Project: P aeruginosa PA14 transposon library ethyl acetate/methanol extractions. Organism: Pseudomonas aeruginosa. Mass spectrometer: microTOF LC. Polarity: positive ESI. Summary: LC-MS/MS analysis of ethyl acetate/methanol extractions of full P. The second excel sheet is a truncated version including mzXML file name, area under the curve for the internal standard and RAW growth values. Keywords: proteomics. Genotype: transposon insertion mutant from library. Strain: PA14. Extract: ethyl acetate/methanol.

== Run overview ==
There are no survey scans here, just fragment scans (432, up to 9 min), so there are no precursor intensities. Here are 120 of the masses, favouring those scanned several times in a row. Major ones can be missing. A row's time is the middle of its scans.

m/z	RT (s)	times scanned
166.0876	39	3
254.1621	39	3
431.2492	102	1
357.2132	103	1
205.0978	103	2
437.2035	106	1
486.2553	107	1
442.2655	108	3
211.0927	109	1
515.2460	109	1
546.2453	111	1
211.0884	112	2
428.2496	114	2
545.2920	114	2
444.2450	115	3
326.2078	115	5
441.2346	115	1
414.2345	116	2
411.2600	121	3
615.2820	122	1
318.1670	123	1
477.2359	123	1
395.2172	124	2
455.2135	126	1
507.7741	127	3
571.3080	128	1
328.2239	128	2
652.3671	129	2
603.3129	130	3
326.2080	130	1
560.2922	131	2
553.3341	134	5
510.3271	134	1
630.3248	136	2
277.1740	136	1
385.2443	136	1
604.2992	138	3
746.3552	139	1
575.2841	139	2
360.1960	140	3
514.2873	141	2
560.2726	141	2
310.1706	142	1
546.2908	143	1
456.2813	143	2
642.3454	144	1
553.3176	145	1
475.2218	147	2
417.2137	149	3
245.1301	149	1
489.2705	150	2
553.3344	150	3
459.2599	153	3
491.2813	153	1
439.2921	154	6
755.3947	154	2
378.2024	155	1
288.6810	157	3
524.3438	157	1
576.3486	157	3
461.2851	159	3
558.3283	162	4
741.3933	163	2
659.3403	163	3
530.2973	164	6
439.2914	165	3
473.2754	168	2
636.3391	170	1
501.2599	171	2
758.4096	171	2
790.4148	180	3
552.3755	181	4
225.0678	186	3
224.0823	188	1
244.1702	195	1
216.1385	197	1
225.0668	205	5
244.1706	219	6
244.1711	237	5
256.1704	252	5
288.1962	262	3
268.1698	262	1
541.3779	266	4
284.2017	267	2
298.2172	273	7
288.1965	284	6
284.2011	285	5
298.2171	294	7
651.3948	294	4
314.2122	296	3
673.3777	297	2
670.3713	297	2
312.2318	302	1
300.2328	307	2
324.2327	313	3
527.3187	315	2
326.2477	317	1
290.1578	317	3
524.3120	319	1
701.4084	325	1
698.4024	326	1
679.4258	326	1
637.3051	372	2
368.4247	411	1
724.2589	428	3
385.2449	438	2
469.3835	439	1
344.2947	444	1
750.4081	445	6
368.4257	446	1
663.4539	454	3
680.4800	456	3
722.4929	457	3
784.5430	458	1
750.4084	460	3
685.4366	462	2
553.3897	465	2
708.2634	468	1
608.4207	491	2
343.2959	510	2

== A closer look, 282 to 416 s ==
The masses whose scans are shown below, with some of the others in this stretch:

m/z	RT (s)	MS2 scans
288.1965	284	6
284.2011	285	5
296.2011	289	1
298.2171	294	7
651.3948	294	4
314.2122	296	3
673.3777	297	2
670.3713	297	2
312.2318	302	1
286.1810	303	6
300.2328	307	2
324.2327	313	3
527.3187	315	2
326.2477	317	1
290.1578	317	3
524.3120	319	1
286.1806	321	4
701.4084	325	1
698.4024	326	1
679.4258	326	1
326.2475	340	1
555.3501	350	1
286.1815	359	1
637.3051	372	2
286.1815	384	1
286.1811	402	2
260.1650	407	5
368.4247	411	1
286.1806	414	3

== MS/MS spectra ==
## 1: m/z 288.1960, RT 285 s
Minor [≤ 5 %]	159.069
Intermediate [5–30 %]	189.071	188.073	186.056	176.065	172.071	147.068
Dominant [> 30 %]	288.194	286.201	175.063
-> Tentative composition C18H26NO2+. A better scan would help confirm this.

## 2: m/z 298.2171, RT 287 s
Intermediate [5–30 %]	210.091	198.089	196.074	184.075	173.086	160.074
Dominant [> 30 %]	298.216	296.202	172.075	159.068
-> Tentative composition C20H28NO+. A better scan would help confirm this.

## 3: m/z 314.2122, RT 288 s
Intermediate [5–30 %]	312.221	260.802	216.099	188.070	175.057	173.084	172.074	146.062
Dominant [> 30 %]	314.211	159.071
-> Peaks explained: 216.099 C13H14NO2+, 188.070 C11H10NO2+, 172.074 C11H10NO+. Likely formula C20H27NO2 ([M+H]+, ion C20H28NO2+).

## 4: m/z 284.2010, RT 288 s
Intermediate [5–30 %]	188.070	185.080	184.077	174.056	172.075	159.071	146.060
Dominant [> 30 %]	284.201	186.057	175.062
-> Likely calcium adduct ion: CaC13H30N3O+. Confidence 0.91.

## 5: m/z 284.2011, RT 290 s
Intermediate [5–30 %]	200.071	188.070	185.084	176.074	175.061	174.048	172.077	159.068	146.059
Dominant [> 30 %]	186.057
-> Likely calcium adduct ion: CaC13H30N3O+. Confidence 0.91.

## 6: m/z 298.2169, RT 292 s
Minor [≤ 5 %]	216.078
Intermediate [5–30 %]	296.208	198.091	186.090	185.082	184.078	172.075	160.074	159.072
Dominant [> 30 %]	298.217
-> Assigned ions: 198.091 C13H12NO+, 186.090 C12H12NO+, 172.075 C11H10NO+. Likely formula C20H27NO ([M+H]+, ion C20H28NO+).

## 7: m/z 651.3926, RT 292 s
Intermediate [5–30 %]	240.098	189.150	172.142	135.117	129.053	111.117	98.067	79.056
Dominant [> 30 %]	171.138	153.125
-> Fragments: 189.150 C10H21O3+, 171.138 C10H19O2+, 135.117 C10H15+. Tentatively Rha-Rha-C10-C10, CCCCCCCC(CC(=O)O)OC(=O)CC(CCCCCCC)OC1OC(C)C(O)C(O)C1OC1OC(C)C(O)C(O)C1O or a related isomer (C32H58O13, [M+H]+). Confidence 0.58. Class: Fatty Acyls.

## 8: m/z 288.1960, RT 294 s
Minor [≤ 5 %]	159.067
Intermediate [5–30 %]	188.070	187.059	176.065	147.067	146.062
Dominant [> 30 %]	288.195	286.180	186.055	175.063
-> Ion formula C18H26NO2+; adduct and structure open.

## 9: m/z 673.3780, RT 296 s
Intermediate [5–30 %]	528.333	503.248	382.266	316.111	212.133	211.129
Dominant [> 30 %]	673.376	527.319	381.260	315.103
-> Comes out with scan 7, and the two masses fit one molecule, C32H58O13, as [M+H]+ there and [M+Na]+ here. Losses from the precursor: C6H10O4 to 527.319. Tentatively Rha-Rha-C10-C10, CCCCCCCC(CC(=O)O)OC(=O)CC(CCCCCCC)OC1OC(C)C(O)C(O)C1OC1OC(C)C(O)C(O)C1O or a related isomer (C32H58O13, [M+Na]+). Confidence 0.63. Class: Fatty Acyls.

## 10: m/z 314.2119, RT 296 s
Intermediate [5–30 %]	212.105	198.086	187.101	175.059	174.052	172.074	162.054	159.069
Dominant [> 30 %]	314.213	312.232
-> Tentative composition C20H28NO2+. A better scan would help confirm this.

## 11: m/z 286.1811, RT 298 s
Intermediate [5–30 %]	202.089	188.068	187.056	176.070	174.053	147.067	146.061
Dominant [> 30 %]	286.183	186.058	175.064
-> Likely calcium adduct ion: CaC15H29NNa+. Confidence 0.79.

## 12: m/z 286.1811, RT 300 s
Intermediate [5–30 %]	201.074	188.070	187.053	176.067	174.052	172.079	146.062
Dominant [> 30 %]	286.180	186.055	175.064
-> Likely calcium adduct ion: CaC15H29NNa+. Confidence 0.79.

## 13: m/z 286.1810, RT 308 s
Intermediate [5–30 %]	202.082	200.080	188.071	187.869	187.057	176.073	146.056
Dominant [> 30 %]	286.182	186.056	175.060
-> Tentative composition C18H24NO2+. A better scan would help confirm this.

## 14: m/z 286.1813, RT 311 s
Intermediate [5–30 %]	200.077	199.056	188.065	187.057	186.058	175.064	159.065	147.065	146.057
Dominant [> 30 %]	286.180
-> Tentative composition C18H24NO2+. A better scan would help confirm this.

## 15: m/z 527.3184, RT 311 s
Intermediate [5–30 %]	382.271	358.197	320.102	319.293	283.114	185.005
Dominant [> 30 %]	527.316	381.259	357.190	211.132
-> Losses from the precursor: C6H10O4 to 381.259. [M+Na]+ of C26H48O9; probably Rha-C10-C10, CCCCCCCC(CC(=O)O)OC(=O)CC(CCCCCCC)OC1OC(C)C(O)C(O)C1O or a near isomer. Confidence 0.76. Class: Fatty Acyls.

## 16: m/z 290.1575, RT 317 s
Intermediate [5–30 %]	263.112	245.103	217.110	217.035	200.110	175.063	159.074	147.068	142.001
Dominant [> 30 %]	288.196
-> Likely calcium adduct ion: CaC13H29NOCl+. Confidence 0.60.

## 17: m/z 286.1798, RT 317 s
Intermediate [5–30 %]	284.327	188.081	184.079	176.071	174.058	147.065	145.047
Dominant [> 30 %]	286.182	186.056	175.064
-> Tentative composition C18H24NO2+. Confidence 0.51.
Structure candidates for C18H23NO2 [M+H]+, most likely first:
- 0.43 1-hydroxy-2-(non-1-en-1-yl)quinolin-4-one, CCCCCCCC=Cc1cc(=O)c2ccccc2n1O
- 0.57 other

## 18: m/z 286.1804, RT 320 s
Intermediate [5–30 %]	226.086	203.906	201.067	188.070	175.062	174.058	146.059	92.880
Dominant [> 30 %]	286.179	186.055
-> Tentative composition C18H24NO2+. Confidence 0.51.
Structure candidates for C18H23NO2 [M+H]+, most likely first:
- 0.34 1-hydroxy-2-(non-1-en-1-yl)quinolin-4-one, CCCCCCCC=Cc1cc(=O)c2ccccc2n1O
- 0.05 3-(3-cyclohexylpropyl)-4-hydroxy-1H-quinolin-2-one, O=c1[nH]c2ccccc2c(O)c1CCCC1CCCCC1
- 0.04 1-hydroxy-2-[(E)-non-2-enyl]quinolin-4-one, CCCCCCC=CCc1cc(=O)c2ccccc2n1O
- 0.57 other

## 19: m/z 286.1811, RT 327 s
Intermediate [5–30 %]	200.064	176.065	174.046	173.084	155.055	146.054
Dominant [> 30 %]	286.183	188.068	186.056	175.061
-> Likely formula C18H23NO2 ([M+H]+, ion C18H24NO2+). Confidence 0.83. Class: Quinolines and derivatives. A better scan would help confirm this.

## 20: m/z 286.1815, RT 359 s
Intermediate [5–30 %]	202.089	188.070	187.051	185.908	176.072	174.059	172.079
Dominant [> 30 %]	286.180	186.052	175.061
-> Likely calcium adduct ion: CaC15H29NNa+. Confidence 0.79.

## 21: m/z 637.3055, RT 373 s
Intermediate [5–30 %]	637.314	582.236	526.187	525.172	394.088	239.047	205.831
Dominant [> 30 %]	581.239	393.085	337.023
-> Losses from the precursor: C4H8 to 581.239. Tentative composition C33H51O8P2+. Confidence 0.58.
Structure candidates for C33H50O8P2 [M+H]+, most likely first:
- 0.47 CC(C)(C)c1ccc(OP2(=O)OCC3(CO2)COP(=O)(Oc2ccc(C(C)(C)C)cc2C(C)(C)C)OC3)c(C(C)(C)C)c1
- 0.53 other

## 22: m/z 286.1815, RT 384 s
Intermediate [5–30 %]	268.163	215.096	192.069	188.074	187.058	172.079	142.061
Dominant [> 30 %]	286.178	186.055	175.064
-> Tentative composition C18H24NO2+. A better scan would help confirm this.

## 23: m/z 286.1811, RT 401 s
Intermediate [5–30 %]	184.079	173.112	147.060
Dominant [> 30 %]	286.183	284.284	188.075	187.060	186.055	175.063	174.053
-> Tentative composition C18H24NO2+.

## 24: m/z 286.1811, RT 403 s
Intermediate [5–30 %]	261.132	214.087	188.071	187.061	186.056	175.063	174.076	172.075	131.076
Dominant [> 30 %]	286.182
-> Assigned ions: 214.087 C13H12NO2+, 188.071 C11H10NO2+, 186.056 C11H8NO2+, 172.075 C11H10NO+. Tentative composition C18H24NO2+. Confidence 0.77.
Structure candidates for C18H23NO2 [M+H]+, most likely first:
- 0.34 1-hydroxy-2-(non-1-en-1-yl)quinolin-4-one, CCCCCCCC=Cc1cc(=O)c2ccccc2n1O
- 0.10 1-hydroxy-2-[(E)-non-2-enyl]quinolin-4-one, CCCCCCC=CCc1cc(=O)c2ccccc2n1O
- 0.05 methyl 2-heptylquinoline-4-carboxylate, CCCCCCCc1cc(C(=O)OC)c2ccccc2n1
- 0.51 other

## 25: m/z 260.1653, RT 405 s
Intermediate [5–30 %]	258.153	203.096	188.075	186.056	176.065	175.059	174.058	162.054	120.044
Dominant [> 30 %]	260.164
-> Likely formula C16H21NO2 ([M+H]+, ion C16H22NO2+).

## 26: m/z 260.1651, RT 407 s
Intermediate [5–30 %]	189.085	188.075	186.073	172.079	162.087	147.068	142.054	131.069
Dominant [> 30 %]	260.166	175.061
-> Tentative composition C16H22NO2+.

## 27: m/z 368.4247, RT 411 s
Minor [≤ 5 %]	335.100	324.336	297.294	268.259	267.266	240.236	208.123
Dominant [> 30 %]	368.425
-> Tentative composition C25H54N+. A better scan would help confirm this.

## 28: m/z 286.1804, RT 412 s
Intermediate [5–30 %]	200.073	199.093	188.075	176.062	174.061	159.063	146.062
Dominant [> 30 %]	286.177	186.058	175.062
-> Tentative composition C18H24NO2+. A better scan would help confirm this. Much of the strong signal is not assigned to this ion.

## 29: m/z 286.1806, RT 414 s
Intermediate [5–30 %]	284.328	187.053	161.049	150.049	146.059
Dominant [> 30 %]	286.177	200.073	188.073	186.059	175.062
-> Likely calcium adduct ion: CaC14H30O3+. Confidence 0.54.

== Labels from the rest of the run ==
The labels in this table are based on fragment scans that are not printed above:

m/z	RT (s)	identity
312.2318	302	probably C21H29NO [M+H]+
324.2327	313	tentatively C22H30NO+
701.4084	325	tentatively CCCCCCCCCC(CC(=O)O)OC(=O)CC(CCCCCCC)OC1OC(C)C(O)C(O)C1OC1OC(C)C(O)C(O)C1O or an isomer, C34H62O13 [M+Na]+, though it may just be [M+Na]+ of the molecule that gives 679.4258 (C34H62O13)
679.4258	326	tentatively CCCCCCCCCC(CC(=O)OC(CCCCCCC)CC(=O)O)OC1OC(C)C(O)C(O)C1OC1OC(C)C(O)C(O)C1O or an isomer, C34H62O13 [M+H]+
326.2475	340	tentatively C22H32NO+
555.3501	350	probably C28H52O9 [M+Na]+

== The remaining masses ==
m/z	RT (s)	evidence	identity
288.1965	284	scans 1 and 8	tentatively C18H26NO2+
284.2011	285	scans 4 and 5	probably a calcium adduct ion
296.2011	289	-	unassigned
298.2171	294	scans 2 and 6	probably C20H27NO [M+H]+
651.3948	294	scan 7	tentatively Rha-Rha-C10-C10 or an isomer, C32H58O13 [M+H]+
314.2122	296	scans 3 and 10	probably C20H27NO2 [M+H]+
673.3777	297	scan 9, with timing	probably [M+Na]+ of the molecule that gives 651.3948 (tentatively Rha-Rha-C10-C10 or an isomer)
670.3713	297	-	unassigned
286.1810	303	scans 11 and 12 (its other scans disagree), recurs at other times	probably a calcium adduct ion (perhaps background, or a peak's tail)
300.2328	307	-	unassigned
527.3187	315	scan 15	likely Rha-C10-C10 or an isomer, C26H48O9 [M+Na]+
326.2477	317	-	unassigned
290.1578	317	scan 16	probably a calcium adduct ion
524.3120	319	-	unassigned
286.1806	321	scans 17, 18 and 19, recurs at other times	probably C18H23NO2 [M+H]+ (perhaps background, or a peak's tail)
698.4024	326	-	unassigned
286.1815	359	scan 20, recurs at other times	probably a calcium adduct ion (perhaps background, or a peak's tail)
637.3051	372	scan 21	tentatively C33H51O8P2+
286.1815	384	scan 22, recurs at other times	tentatively C18H24NO2+ (perhaps background, or a peak's tail)
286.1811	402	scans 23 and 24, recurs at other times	tentatively C18H24NO2+ (perhaps background, or a peak's tail)
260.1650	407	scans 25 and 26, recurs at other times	probably C16H21NO2 [M+H]+ (perhaps background, or a peak's tail)
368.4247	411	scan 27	tentatively C25H54N+
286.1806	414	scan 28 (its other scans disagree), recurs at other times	tentatively C18H24NO2+ (the spectrum may be mixed) (perhaps background, or a peak's tail)

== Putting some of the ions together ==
- At 294 s, 2 masses probably come from one molecule, tentatively Rha-Rha-C10-C10 or an isomer (C32H58O13): 651.3948 [M+H]+ and 673.3777 [M+Na]+.